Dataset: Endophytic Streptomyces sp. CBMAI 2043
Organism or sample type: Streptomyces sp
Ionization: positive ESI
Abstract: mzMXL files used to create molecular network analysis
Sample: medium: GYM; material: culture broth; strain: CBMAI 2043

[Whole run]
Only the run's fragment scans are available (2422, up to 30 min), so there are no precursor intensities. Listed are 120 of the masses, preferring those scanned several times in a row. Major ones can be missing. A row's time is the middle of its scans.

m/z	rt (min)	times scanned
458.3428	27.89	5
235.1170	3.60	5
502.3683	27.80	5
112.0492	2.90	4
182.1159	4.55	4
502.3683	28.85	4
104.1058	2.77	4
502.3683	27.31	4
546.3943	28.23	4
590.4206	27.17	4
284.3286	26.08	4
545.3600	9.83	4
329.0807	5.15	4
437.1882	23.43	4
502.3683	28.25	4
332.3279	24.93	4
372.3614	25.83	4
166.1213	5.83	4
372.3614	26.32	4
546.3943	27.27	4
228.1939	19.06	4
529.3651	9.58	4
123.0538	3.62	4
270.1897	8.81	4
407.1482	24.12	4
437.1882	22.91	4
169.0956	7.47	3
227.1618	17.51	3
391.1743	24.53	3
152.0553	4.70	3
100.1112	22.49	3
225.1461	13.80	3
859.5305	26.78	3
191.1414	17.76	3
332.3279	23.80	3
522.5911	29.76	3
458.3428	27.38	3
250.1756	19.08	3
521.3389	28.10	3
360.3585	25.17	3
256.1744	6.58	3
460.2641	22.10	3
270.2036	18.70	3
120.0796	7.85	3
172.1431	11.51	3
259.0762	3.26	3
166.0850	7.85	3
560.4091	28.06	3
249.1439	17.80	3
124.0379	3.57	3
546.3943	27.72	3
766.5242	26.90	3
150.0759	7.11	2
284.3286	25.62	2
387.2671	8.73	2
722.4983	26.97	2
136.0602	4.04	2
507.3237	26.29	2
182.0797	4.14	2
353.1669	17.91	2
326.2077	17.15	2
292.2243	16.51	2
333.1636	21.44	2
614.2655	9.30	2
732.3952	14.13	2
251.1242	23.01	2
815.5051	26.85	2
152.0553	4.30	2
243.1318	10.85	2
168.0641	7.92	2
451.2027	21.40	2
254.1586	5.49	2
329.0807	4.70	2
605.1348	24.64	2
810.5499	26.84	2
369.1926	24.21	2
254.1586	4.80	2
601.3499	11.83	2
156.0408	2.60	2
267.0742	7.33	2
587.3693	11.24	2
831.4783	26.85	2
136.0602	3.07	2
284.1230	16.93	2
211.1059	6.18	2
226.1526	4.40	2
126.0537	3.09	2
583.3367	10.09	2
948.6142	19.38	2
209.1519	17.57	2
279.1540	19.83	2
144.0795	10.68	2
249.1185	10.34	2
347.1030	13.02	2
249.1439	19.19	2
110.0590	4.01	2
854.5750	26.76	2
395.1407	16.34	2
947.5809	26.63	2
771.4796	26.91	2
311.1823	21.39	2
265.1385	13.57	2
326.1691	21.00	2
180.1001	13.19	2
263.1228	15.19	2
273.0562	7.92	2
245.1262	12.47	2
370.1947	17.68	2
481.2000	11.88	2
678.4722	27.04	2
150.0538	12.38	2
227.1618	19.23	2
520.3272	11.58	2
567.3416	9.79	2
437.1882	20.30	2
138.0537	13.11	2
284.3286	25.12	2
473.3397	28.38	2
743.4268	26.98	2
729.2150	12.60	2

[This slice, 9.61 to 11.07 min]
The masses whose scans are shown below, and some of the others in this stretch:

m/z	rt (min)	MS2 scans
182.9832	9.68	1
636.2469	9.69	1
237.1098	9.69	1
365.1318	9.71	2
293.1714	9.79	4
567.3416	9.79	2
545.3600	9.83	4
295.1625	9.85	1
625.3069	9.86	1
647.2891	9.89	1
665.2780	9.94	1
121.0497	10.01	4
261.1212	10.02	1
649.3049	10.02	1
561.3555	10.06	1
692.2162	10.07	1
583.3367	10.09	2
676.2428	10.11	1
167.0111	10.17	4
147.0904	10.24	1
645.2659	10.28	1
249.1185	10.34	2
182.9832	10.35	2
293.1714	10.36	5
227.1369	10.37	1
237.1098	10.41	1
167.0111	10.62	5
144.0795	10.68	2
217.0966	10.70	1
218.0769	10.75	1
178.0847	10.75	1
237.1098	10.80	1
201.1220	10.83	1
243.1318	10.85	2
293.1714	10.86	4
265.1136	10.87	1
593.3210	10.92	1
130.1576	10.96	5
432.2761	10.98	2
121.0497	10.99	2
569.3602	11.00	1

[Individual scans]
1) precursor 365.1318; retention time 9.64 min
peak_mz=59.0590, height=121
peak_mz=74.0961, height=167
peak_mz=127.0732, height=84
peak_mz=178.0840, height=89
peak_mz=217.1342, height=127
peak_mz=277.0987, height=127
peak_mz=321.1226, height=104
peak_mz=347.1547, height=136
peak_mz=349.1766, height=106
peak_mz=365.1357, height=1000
Low-mass fragments fit 74.0961 C4H12N+.

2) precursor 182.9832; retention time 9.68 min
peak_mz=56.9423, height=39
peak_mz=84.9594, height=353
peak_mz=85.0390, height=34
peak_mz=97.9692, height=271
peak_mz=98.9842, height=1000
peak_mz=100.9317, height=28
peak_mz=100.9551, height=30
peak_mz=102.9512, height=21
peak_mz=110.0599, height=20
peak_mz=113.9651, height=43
Likely inorganic or metal-containing ion.

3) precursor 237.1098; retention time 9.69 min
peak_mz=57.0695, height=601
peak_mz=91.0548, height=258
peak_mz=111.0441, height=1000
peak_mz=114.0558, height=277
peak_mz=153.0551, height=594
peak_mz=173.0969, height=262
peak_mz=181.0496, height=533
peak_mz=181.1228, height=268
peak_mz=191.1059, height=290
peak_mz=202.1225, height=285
Assigned product ions: 191.1059 C12H15O2+, 181.1228 C11H17O2+, 181.0496 C9H9O4+, 153.0551 C8H9O3+, 111.0441 C6H7O2+, 57.0695 C4H9+. The ion is C13H17O4+.

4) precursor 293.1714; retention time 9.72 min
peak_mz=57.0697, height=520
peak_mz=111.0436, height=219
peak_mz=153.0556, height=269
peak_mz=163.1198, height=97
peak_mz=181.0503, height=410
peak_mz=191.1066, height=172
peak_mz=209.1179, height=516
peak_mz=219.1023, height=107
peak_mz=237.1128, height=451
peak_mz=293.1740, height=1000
Low-mass fragments fit 111.0436 C6H7O2+, 57.0697 C4H9+. Formula candidates: C17H25O4+ 0.39.

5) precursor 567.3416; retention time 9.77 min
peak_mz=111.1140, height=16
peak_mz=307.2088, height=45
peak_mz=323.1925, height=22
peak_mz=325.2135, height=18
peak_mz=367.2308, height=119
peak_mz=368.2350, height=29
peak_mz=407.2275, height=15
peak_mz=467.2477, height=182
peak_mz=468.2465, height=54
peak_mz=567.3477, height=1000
Fragments: 467.2477 C20H36N4NaO7+, 325.2135 C20H30NaO2+, 323.1925 C12H27N4O6+, 307.2088 C11H27N6O4+. Ion C25H48N6NaO7+, likely [M+Na]+ of C25H48N6O7; structure open. Likely class: Fatty Acyls.
Chance of each structure for C25H48N6O7 [M+Na]+: 0.20 CC(=O)NCCCCCNC(=O)CCC(=O)N(O)CCCCCNC(=O)CCC(=O)N(O)CCCCCN; 0.11 CC(=O)N(O)CCCCCNC(=O)CCC(=O)NCCCCCNC(=O)CCC(=O)N(O)CCCCCN; 0.10 CC(=O)N(O)CCCCCNC(=O)CCC(=O)N(O)CCCCCNC(=O)CCC(=O)NCCCCCN; 0.59 something else

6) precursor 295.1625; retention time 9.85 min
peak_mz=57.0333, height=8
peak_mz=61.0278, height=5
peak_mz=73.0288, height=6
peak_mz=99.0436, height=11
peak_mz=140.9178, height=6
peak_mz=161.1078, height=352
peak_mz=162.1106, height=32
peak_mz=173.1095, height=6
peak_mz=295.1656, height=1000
Ion C15H23N2O4+, likely [M+H]+ of C15H22N2O4; structure open. Likely class: Benzimidazoles.
Chance of each structure for C15H22N2O4 [M+H]+: 0.15 Cc1cc2nc(C)n(CC(O)C(O)C(O)CO)c2cc1C (in silico); 0.85 something else

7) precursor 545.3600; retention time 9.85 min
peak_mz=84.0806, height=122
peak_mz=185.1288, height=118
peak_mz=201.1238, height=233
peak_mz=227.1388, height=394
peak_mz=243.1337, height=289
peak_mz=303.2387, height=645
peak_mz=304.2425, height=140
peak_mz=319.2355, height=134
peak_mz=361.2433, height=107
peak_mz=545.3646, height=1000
Comes out with scan 5, and the two masses fit one molecule, C25H48N6O7, as [M+Na]+ there and [M+H]+ here. So this ion is probably C25H49N6O7+.
Chance of each structure for C25H48N6O7 [M+H]+: 0.15 CC(=O)N(O)CCCCCNC(=O)CCC(=O)N(O)CCCCCNC(=O)CCC(=O)NCCCCCN; 0.08 CC(=O)NCCCCCNC(=O)CCC(=O)N(O)CCCCCNC(=O)CCC(=O)N(O)CCCCCN; 0.05 CC(=O)N(O)CCCCCNC(=O)CCC(=O)NCCCCCNC(=O)CCC(=O)N(O)CCCCCN; 0.72 something else

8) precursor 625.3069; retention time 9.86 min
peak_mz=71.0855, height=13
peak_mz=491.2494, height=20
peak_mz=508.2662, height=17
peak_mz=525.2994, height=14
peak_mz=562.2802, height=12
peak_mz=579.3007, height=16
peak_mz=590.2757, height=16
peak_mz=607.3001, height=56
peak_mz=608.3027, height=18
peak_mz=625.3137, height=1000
Mass differences fit H2O to 607.3001, H2O + NH3 to 590.2757. Low-mass fragments fit 71.0855 C5H11+.

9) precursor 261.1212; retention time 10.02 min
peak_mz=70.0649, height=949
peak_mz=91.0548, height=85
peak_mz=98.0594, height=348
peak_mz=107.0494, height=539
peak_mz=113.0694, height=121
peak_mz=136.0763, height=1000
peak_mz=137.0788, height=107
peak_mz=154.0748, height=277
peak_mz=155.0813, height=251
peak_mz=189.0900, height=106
[M+H]+ of C14H16N2O3: cyclo(tyrosyl-prolyl), O=C1NC(Cc2ccc(O)cc2)C(=O)N2CCCC12, or an isomer much like it. Likely class: Carboxylic acids and derivatives.

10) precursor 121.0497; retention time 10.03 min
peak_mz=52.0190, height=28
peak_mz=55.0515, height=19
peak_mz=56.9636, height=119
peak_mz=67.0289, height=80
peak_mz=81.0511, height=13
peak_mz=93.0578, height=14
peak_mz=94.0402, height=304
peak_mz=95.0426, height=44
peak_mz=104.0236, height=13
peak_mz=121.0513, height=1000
Mass differences fit HCN to 94.0402. Likely Purine, c1ncc2nc[nH]c2n1 (C5H4N4, [M+H]+). A better scan would help confirm this.
Chance of each structure for C5H4N4 [M+H]+: 0.80 Purine, c1ncc2nc[nH]c2n1; 0.20 something else

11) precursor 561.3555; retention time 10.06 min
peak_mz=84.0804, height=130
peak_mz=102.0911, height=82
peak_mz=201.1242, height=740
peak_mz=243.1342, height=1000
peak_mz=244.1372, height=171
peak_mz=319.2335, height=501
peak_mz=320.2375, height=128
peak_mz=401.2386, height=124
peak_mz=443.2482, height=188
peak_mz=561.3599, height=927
Fragments: 443.2482 C20H35N4O7+, 319.2335 C14H31N4O4+, 201.1242 C9H17N2O3+. deferoxamine, C25H48N6O8, [M+H]+, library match (level 2). SMILES CC(=O)N(O)CCCCCNC(=O)CCC(=O)N(O)CCCCCNC(=O)CCC(=O)N(O)CCCCCN. (Organic acids and derivatives / Carboxylic acids and derivatives)

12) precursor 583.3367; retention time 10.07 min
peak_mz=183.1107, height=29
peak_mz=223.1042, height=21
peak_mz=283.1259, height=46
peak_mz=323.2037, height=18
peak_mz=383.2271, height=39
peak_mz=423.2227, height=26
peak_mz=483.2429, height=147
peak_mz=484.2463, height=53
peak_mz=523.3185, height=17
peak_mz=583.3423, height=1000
Appears at about the same time as scan 11, and the two masses fit one molecule, C25H48N6O8, as [M+H]+ there and [M+Na]+ here. [M+Na]+ of C25H48N6O8: deferoxamine, CC(=O)N(O)CCCCCNC(=O)CCC(=O)N(O)CCCCCNC(=O)CCC(=O)N(O)CCCCCN, or an isomer much like it. Likely class: Fatty Acyls.
Chance of each structure for C25H48N6O8 [M+Na]+: 0.35 deferoxamine, CC(=O)N(O)CCCCCNC(=O)CCC(=O)N(O)CCCCCNC(=O)CCC(=O)N(O)CCCCCN; 0.10 CCCC(CNC(=O)CCC(=O)N(O)CCCCCN)N(O)C(=O)CCC(=O)NCCCCCN(O)C(C)=O; 0.09 CCC(=O)N(C(=O)N(O)CCCCCN)C(CC)CCN(O)C(=O)CCC(=O)NCCCCCN(O)C(C)=O; 0.08 CC(=O)ONCCCCCNC(=O)CCC(=O)N(O)CCCCCNC(=O)CCC(=O)N(O)CCCCCN; 0.38 something else

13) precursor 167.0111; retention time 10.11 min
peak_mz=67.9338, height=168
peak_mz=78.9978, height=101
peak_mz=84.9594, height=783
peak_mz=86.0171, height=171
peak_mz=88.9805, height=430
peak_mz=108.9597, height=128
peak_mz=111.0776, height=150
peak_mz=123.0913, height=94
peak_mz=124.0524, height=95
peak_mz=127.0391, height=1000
No confident match or formula.

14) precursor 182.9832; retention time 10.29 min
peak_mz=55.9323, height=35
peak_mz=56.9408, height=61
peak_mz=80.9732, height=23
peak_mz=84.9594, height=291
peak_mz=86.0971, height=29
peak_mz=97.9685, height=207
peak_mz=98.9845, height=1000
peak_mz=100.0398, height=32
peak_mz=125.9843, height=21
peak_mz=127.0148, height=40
Likely inorganic or metal-containing ion.

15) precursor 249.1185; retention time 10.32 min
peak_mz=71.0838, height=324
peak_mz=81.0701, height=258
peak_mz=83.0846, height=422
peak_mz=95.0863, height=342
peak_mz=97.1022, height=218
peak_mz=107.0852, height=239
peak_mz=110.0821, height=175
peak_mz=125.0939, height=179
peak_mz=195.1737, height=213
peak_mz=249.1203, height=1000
The ion is C11H18N2NaO3+. This ion alone may not settle the call.

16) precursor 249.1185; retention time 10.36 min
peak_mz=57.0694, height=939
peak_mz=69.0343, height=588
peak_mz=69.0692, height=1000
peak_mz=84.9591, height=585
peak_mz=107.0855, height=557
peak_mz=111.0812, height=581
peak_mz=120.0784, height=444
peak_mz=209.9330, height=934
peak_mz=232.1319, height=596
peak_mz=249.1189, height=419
Mass differences fit C5H7NO3 to 120.0784. The ion is C11H18N2NaO3+. This ion alone may not settle the call.

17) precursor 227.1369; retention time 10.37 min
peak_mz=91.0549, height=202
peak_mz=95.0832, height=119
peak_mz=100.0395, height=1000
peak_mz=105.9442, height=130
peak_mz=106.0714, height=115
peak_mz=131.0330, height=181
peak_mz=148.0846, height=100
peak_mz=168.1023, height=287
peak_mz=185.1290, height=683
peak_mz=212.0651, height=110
Mass differences fit C2H2O to 185.1290. Assigned ions: 185.1290 C9H17N2O2+, 168.1023 C9H14NO2+, 100.0395 C4H6NO2+, 91.0549 C7H7+. Ion C11H19N2O3+, likely [M+H]+ of C11H18N2O3; structure open.

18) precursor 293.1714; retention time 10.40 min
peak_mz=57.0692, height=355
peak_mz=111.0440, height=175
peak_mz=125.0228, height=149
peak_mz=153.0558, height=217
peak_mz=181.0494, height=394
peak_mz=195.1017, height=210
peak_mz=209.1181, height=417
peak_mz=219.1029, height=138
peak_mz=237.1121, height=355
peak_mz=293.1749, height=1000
Mass differences fit C4H8 to 237.1121. Best ion formula, uncertain: C17H25O4+. A better scan would help confirm this.

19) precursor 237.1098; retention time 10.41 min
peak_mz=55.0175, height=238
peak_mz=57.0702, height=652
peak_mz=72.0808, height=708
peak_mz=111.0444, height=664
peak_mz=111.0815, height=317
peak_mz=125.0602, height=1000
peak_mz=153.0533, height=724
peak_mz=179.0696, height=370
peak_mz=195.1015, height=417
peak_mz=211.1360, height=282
Mass differences fit C2H2O to 195.1015. Fragment formulas: 195.1015 C11H15O3+, 125.0602 C7H9O2+, 111.0444 C6H7O2+, 57.0702 C4H9+. The ion is C13H17O4+.

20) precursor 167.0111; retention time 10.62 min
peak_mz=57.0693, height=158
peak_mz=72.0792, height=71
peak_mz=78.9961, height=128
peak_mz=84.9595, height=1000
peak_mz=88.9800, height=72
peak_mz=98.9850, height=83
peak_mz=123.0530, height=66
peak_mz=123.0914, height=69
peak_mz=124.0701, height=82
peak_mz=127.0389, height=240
Likely inorganic or metal-containing ion. A better scan would help confirm this.

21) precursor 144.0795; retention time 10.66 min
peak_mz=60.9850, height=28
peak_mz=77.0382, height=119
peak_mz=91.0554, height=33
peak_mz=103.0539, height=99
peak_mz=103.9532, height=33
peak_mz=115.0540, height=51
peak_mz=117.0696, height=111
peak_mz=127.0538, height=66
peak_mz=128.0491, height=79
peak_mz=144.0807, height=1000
Assigned product ions: 128.0491 C9H6N+, 127.0538 C10H7+, 117.0696 C9H9+, 115.0540 C9H7+, 103.0539 C8H7+, 77.0382 C6H5+. The ion is C10H10N+.

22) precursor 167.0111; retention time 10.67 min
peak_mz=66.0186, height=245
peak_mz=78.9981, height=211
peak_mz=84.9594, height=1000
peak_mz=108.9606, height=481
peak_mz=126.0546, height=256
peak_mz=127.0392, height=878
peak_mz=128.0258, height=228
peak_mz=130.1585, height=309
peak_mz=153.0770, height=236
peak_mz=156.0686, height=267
No confident match or formula.

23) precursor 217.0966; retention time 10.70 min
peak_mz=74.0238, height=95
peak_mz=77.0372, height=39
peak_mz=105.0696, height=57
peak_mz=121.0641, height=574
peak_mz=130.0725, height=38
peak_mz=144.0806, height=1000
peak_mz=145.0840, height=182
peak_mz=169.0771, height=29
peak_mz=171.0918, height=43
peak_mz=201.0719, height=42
Low-mass fragments fit 144.0806 C10H10N+, 105.0696 C8H9+, 74.0238 C2H4NO2+.

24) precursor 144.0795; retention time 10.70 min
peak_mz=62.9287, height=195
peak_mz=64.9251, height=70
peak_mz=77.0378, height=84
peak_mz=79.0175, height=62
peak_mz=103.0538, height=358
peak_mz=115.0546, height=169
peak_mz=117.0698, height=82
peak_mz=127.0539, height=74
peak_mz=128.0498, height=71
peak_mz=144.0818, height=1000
Fragment formulas: 115.0546 C9H7+, 103.0538 C8H7+, 77.0378 C6H5+. The ion is C10H10N+.

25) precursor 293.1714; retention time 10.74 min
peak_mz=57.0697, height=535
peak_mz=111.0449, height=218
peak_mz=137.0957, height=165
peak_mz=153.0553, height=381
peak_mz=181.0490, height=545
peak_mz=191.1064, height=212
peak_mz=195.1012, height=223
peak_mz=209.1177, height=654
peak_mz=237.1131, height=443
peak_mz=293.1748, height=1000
Best ion formula, uncertain: C17H25O4+. A better scan would help confirm this.

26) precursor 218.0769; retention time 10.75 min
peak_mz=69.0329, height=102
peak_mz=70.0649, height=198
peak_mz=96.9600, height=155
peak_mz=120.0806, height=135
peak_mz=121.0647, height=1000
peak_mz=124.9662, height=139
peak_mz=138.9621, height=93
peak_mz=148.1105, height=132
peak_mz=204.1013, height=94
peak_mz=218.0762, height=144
Low-mass fragments fit 121.0647 C8H9O+, 120.0806 C8H10N+, 70.0649 C4H8N+.

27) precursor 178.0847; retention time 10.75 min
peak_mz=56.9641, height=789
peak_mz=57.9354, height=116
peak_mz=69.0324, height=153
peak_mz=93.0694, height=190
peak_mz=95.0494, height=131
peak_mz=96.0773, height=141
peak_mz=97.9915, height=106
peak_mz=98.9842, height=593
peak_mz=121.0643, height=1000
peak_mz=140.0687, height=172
The ion is C10H12NO2+. Some main peaks are unassigned, so the spectrum may be mixed.

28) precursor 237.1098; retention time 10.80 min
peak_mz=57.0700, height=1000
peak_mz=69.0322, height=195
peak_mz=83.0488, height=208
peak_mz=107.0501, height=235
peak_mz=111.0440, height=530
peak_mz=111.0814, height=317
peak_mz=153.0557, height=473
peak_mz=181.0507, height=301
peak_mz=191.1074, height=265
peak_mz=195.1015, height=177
Fragment formulas: 195.1015 C11H15O3+, 191.1074 C12H15O2+, 111.0440 C6H7O2+, 107.0501 C7H7O+, 83.0488 C5H7O+, 57.0700 C4H9+. The ion is C13H17O4+.
Chance of each structure for C13H16O4 [M+H]+: 0.08 COc1cc2c(cc1OC)C(=O)CC(C)(C)O2; 0.03 (4-acetyl-3-hydroxyphenyl) 2,2-dimethylpropanoate, CC(=O)c1ccc(OC(=O)C(C)(C)C)cc1O; 0.89 something else

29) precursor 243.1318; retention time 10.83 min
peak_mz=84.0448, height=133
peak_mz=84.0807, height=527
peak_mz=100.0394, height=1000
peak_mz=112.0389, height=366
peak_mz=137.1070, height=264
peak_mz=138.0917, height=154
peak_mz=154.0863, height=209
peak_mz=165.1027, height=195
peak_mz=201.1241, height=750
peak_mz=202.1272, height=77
Assigned product ions: 201.1241 C9H17N2O3+, 100.0394 C4H6NO2+. Level 2: UNII-73HDP58ZFK | C11H18N2O4 | [M+H]+ | CC(=O)N(O)CCCCCN1C(=O)CCC1=O The spectrum does not separate it from CC(=O)N(O)CCCCCn1c(O)ccc1O. Compound class: Organic acids and derivatives > Carboxylic acids and derivatives.

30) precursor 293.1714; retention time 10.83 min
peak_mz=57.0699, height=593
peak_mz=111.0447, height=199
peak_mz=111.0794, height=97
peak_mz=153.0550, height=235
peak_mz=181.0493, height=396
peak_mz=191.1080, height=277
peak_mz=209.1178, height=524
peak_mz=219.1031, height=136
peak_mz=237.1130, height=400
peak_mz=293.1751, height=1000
Best ion formula, uncertain: C17H25O4+. A better scan would help confirm this.

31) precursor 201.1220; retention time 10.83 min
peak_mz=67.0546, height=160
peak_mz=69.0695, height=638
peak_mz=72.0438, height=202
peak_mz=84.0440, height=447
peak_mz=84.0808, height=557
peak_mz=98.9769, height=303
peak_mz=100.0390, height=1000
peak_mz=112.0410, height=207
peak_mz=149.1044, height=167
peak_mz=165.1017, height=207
Mass differences fit 2 H2O to 165.1017. Assigned ions: 100.0390 C4H6NO2+, 84.0808 C5H10N+, 84.0440 C4H6NO+, 69.0695 C5H9+. Ion C9H17N2O3+, likely [M+H]+ of C9H16N2O3; structure open.

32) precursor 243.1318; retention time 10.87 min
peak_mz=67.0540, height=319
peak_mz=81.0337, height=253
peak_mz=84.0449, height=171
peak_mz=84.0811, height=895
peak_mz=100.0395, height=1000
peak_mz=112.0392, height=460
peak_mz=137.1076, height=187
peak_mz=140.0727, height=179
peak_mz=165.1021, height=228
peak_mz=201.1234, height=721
Fragments: 201.1234 C9H17N2O3+, 112.0392 C5H6NO2+, 100.0395 C4H6NO2+, 84.0811 C5H10N+, 81.0337 C5H5O+, 67.0540 C5H7+. Ion C11H19N2O4+, likely [M+H]+ of C11H18N2O4; structure open. Likely class: Carboxylic acids and derivatives.
Chance of each structure for C11H18N2O4 [M+H]+: 0.15 UNII-73HDP58ZFK, CC(=O)N(O)CCCCCN1C(=O)CCC1=O; 0.85 something else

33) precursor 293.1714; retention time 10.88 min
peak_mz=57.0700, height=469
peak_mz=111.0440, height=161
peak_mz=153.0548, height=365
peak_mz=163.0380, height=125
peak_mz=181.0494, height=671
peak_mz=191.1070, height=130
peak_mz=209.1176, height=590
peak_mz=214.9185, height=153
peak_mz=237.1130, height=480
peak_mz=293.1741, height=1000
Best ion formula, uncertain: C17H25O4+. A better scan would help confirm this.

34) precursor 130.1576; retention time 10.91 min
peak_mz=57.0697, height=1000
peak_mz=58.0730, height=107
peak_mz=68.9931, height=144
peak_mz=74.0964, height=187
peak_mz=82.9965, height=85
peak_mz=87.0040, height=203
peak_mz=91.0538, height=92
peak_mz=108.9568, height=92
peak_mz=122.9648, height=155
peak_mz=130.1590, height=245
Mass differences fit C4H8 to 74.0964. Assigned ions: 74.0964 C4H12N+, 57.0697 C4H9+. Best ion formula, uncertain: C8H20N+.

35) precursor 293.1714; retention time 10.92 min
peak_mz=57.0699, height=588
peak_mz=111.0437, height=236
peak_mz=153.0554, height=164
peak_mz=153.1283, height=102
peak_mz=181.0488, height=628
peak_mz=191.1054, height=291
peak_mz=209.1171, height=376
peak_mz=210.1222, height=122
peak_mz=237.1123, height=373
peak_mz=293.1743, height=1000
Mass differences fit C4H8 to 237.1123. Best ion formula, uncertain: C17H25O4+. A better scan would help confirm this.

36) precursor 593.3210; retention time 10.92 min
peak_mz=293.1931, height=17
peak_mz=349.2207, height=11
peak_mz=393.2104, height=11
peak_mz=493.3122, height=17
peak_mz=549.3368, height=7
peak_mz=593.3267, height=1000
Assigned ions: 549.3368 C25H46N6NaO6+, 293.1931 C10H25N6O4+. The ion is C26H46N6NaO8+.

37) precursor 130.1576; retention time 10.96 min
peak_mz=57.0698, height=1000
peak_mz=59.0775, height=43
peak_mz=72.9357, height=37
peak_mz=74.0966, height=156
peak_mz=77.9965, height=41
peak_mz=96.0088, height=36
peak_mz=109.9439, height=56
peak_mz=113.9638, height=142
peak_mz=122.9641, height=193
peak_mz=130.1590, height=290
Mass differences fit C4H8 to 74.0966. Fragment formulas: 74.0966 C4H12N+, 57.0698 C4H9+. Best ion formula, uncertain: C8H20N+.

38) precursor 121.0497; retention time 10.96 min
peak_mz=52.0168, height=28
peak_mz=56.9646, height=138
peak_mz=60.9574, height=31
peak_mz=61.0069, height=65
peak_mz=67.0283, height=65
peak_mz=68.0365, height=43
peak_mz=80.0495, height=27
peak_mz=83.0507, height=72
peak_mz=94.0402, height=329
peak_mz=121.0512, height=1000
Mass differences fit HCN to 94.0402. Tentatively Purine, c1ncc2nc[nH]c2n1 (C5H4N4, [M+H]+).
Chance of each structure for C5H4N4 [M+H]+: 0.68 Purine, c1ncc2nc[nH]c2n1; 0.03 2,4,7,8-tetrazabicyclo[4.2.1]nona-1(8),2,4,6(9)-tetraene, C1=NC=Nc2cc1[nH]n2; 0.29 something else

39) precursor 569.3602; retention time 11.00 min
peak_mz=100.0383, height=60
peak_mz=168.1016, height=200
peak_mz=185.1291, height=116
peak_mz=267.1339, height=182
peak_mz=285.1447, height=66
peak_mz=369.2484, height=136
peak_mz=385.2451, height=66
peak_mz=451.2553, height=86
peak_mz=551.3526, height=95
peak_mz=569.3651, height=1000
Assigned product ions: 451.2553 C22H35N4O6+, 385.2451 C18H33N4O5+, 369.2484 C18H33N4O4+, 267.1339 C13H19N2O4+, 185.1291 C9H17N2O2+, 168.1016 C9H14NO2+. Ion C27H49N6O7+, likely [M+H]+ of C27H48N6O7; structure open.

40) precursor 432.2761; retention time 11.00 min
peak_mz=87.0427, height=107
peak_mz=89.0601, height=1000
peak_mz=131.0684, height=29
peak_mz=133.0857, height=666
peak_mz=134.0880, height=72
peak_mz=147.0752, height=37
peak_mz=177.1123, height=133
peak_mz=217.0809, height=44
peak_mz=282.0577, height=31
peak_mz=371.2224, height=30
Low-mass fragments fit 133.0857 C6H13O3+, 89.0601 C4H9O2+.

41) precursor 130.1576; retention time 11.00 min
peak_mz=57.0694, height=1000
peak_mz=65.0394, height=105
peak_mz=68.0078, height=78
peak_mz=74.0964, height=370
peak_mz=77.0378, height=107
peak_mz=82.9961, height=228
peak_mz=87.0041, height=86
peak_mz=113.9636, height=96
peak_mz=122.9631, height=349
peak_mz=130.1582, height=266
Mass differences fit C4H8 to 74.0964. Assigned product ions: 74.0964 C4H12N+, 57.0694 C4H9+. Best ion formula, uncertain: C8H20N+.

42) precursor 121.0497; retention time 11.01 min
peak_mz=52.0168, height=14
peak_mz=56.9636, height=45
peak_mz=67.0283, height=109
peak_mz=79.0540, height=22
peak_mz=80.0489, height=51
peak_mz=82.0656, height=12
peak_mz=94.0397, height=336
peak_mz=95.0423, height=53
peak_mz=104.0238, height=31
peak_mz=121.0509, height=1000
Mass differences fit HCN to 94.0397. Assigned product ions: 94.0397 C4H4N3+, 67.0283 C3H3N2+. Likely Purine, c1ncc2nc[nH]c2n1 (C5H4N4, [M+H]+).
Chance of each structure for C5H4N4 [M+H]+: 0.70 Purine, c1ncc2nc[nH]c2n1; 0.03 2,4,7,8-tetrazabicyclo[4.2.1]nona-1(8),2,4,6(9)-tetraene, C1=NC=Nc2cc1[nH]n2; 0.27 something else

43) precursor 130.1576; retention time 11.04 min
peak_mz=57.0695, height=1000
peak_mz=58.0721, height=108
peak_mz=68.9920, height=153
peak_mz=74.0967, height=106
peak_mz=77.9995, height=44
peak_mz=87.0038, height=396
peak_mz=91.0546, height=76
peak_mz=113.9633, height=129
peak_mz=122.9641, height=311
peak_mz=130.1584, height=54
Mass differences fit C4H8 to 74.0967. Assigned product ions: 74.0967 C4H12N+, 57.0695 C4H9+. Best ion formula, uncertain: C8H20N+.

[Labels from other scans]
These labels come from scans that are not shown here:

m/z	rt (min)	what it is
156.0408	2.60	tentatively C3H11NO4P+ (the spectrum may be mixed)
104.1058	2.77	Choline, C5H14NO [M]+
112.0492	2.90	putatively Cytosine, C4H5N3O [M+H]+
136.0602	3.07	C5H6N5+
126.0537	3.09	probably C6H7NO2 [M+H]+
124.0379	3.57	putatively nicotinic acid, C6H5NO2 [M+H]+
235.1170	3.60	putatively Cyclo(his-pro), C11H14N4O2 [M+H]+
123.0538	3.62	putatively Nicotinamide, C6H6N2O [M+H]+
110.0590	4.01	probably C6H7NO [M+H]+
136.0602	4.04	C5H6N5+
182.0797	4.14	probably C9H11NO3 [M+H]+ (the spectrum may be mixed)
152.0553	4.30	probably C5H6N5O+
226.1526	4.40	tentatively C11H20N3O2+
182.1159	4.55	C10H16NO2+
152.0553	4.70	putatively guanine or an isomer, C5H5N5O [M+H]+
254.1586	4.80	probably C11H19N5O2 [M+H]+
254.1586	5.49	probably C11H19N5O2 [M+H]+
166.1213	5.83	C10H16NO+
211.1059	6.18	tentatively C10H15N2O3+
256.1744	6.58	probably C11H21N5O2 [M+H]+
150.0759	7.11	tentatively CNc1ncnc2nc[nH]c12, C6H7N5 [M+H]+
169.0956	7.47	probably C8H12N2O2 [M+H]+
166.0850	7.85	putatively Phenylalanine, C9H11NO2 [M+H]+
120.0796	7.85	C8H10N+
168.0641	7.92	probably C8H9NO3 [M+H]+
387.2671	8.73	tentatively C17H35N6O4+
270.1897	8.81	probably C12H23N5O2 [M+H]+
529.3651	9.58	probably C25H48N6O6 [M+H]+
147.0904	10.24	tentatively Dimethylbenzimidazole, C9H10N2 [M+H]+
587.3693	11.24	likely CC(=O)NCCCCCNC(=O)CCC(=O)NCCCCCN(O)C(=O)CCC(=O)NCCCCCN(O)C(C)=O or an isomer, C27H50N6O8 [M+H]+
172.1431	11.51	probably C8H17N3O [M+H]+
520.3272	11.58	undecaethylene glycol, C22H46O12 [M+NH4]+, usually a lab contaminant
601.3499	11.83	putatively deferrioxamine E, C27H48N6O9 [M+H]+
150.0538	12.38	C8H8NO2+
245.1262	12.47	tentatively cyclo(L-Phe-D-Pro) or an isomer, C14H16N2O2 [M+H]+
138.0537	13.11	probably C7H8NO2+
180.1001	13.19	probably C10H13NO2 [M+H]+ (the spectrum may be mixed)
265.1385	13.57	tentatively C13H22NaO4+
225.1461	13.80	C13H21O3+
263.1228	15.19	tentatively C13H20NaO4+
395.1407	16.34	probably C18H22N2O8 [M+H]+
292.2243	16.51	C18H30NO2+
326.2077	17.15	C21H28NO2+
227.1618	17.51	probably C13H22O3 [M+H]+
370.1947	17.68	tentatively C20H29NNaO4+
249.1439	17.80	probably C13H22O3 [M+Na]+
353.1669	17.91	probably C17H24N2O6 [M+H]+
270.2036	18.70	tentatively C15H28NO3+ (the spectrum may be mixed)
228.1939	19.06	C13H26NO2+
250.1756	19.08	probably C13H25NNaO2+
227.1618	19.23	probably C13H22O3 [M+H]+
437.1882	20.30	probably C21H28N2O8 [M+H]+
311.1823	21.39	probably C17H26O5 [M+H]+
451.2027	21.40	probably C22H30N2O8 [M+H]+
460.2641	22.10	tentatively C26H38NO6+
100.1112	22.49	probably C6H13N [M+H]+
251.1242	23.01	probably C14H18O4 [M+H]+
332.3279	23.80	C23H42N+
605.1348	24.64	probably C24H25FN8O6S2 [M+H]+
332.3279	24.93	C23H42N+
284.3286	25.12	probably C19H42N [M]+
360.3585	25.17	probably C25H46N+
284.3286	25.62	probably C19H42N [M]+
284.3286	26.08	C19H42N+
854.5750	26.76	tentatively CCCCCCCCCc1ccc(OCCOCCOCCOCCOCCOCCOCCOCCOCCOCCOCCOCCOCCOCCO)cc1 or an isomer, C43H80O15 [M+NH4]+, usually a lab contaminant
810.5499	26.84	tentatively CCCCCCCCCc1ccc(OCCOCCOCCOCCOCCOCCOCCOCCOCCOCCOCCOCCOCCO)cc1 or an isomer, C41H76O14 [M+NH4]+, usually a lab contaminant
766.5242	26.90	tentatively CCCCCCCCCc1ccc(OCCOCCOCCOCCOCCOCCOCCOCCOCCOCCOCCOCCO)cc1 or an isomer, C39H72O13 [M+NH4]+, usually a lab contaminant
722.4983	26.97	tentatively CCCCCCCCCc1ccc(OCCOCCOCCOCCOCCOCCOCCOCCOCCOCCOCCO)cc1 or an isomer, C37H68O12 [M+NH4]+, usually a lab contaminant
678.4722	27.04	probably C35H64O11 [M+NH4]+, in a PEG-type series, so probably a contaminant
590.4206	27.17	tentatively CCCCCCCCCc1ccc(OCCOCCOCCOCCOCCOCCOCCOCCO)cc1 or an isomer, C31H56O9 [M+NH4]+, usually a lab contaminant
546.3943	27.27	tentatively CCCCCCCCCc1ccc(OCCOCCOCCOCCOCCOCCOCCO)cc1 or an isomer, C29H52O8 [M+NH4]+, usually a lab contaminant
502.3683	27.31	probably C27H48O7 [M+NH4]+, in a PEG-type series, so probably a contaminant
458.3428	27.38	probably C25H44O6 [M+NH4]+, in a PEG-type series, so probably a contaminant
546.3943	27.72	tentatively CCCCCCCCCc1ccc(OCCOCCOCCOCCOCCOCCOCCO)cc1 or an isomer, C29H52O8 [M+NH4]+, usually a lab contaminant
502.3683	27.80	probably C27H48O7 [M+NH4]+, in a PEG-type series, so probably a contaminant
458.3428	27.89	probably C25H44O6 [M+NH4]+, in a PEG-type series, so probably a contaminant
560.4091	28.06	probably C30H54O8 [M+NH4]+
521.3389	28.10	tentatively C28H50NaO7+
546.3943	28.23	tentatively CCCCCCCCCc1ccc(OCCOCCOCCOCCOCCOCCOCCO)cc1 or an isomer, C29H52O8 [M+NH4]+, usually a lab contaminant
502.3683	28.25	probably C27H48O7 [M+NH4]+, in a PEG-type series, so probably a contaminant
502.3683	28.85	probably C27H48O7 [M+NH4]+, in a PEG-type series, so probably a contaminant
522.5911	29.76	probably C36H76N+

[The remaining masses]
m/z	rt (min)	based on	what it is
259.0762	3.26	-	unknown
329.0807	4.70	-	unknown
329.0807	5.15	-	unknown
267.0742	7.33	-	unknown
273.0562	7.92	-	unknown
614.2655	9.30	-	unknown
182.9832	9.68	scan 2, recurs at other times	probably an inorganic or metal-containing ion (perhaps background, or a peak's tail)
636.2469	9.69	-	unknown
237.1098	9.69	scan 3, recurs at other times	C13H17O4+ (perhaps background, or a peak's tail)
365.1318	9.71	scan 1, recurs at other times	unknown (perhaps background, or a peak's tail)
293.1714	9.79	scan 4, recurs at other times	unknown (perhaps background, or a peak's tail)
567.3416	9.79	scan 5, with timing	probably [M+Na]+ of the molecule that gives 545.3600 (C25H48N6O7)
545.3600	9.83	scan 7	probably C25H48N6O7 [M+H]+
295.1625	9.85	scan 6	probably C15H22N2O4 [M+H]+
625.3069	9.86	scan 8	unknown
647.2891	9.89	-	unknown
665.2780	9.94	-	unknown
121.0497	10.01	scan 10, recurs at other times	likely Purine, C5H4N4 [M+H]+ (perhaps background, or a peak's tail)
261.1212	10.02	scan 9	cyclo(tyrosyl-prolyl) or an isomer, C14H16N2O3 [M+H]+
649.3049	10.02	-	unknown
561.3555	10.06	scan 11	putatively deferoxamine, C25H48N6O8 [M+H]+
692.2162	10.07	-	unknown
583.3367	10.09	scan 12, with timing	probably [M+Na]+ of the molecule that gives 561.3555 (putatively deferoxamine)
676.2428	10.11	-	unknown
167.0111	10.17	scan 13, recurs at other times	unknown (perhaps background, or a peak's tail)
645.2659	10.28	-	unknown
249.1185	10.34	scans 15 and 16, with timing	probably [M+Na]+ of the molecule that gives 227.1369 (C11H18N2O3)
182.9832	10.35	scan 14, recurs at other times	probably an inorganic or metal-containing ion (perhaps background, or a peak's tail)
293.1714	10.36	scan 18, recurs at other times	tentatively C17H25O4+ (perhaps background, or a peak's tail)
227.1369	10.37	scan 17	probably C11H18N2O3 [M+H]+
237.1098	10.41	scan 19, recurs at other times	probably C13H17O4+ (perhaps background, or a peak's tail)
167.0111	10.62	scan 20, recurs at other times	probably an inorganic or metal-containing ion (perhaps background, or a peak's tail)
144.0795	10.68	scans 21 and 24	C10H10N+
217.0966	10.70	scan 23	unknown
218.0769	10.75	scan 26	unknown
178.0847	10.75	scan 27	probably C10H12NO2+ (the spectrum may be mixed)
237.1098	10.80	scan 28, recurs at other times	C13H17O4+ (perhaps background, or a peak's tail)
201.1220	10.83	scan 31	probably C9H16N2O3 [M+H]+
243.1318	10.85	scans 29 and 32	putatively UNII-73HDP58ZFK or an isomer, C11H18N2O4 [M+H]+
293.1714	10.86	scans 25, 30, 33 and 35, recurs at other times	tentatively C17H25O4+ (perhaps background, or a peak's tail)
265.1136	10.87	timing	probably [M+Na]+ of the molecule that gives 243.1318 (putatively UNII-73HDP58ZFK or an isomer)
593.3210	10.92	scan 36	C26H46N6NaO8+
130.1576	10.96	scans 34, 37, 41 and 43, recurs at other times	tentatively C8H20N+ (perhaps background, or a peak's tail)
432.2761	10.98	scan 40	unknown
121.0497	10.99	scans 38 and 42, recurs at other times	likely Purine, C5H4N4 [M+H]+ (perhaps background, or a peak's tail)
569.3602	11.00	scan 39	probably C27H48N6O7 [M+H]+
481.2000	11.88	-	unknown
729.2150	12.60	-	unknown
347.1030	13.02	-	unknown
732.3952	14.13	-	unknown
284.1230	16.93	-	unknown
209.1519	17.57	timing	probably [M+H-H2O]+ of the molecule that gives 227.1618 (C13H22O3)
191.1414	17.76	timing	probably [M+H-2H2O]+ of the molecule that gives 249.1439 (C13H22O3)
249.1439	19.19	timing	probably [M+Na]+ of the molecule that gives 227.1618 (C13H22O3)
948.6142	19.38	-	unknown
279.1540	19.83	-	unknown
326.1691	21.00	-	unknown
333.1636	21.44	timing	probably [M+Na]+ of the molecule that gives 311.1823 (C17H26O5)
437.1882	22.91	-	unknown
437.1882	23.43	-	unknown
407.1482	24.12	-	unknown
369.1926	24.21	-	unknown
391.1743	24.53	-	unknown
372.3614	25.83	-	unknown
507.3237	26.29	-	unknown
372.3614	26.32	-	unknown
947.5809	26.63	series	probably an ethoxylated polymer, one of a series 44.026 Da apart in neutral mass
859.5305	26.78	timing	probably [M+Na]+ of the molecule that gives 854.5750 (C43H80O15), usually a lab contaminant
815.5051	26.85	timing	probably [M+Na]+ of the molecule that gives 810.5499 (C41H76O14), usually a lab contaminant
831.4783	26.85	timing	probably [M+K]+ of the molecule that gives 810.5499 (C41H76O14), usually a lab contaminant
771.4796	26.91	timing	probably [M+Na]+ of the molecule that gives 766.5242 (C39H72O13), usually a lab contaminant
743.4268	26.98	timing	probably [M+K]+ of the molecule that gives 722.4983 (C37H68O12), usually a lab contaminant
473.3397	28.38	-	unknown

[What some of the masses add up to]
- At 9.83 min, 2 masses probably come from one molecule, C25H48N6O7: 545.3600 [M+H]+ and 567.3416 [M+Na]+.
- At 10.06 min, 2 masses probably come from one molecule, putatively deferoxamine (C25H48N6O8): 561.3555 [M+H]+ and 583.3367 [M+Na]+.
- At 10.37 min, 2 masses probably come from one molecule, C11H18N2O3: 227.1369 [M+H]+ and 249.1185 [M+Na]+.
- At 10.85 min, 2 masses probably come from one molecule, putatively UNII-73HDP58ZFK or an isomer (C11H18N2O4): 243.1318 [M+H]+ and 265.1136 [M+Na]+.
- At 17.51 min, 2 masses probably come from one molecule, C13H22O3: 227.1618 [M+H]+ and 209.1519 [M+H-H2O]+.
- At 17.80 min, 2 masses probably come from one molecule, C13H22O3: 249.1439 [M+Na]+ and 191.1414 [M+H-2H2O]+.
- At 19.23 min, 2 masses probably come from one molecule, C13H22O3: 227.1618 [M+H]+ and 249.1439 [M+Na]+.
- At 21.39 min, 2 masses probably come from one molecule, C17H26O5: 311.1823 [M+H]+ and 333.1636 [M+Na]+.
- At 26.76 min, 2 masses probably come from one molecule, tentatively CCCCCCCCCc1ccc(OCCOCCOCCOCCOCCOCCOCCOCCOCCOCCOCCOCCOCCOCCO)cc1 or an isomer (C43H80O15), usually a lab contaminant: 854.5750 [M+NH4]+ and 859.5305 [M+Na]+.
- At 26.84 min, 3 masses probably come from one molecule, tentatively CCCCCCCCCc1ccc(OCCOCCOCCOCCOCCOCCOCCOCCOCCOCCOCCOCCOCCO)cc1 or an isomer (C41H76O14), usually a lab contaminant: 810.5499 [M+NH4]+, 815.5051 [M+Na]+ and 831.4783 [M+K]+.
- At 26.90 min, 2 masses probably come from one molecule, tentatively CCCCCCCCCc1ccc(OCCOCCOCCOCCOCCOCCOCCOCCOCCOCCOCCOCCO)cc1 or an isomer (C39H72O13), usually a lab contaminant: 766.5242 [M+NH4]+ and 771.4796 [M+Na]+.
- At 26.97 min, 2 masses probably come from one molecule, tentatively CCCCCCCCCc1ccc(OCCOCCOCCOCCOCCOCCOCCOCCOCCOCCOCCO)cc1 or an isomer (C37H68O12), usually a lab contaminant: 722.4983 [M+NH4]+ and 743.4268 [M+K]+.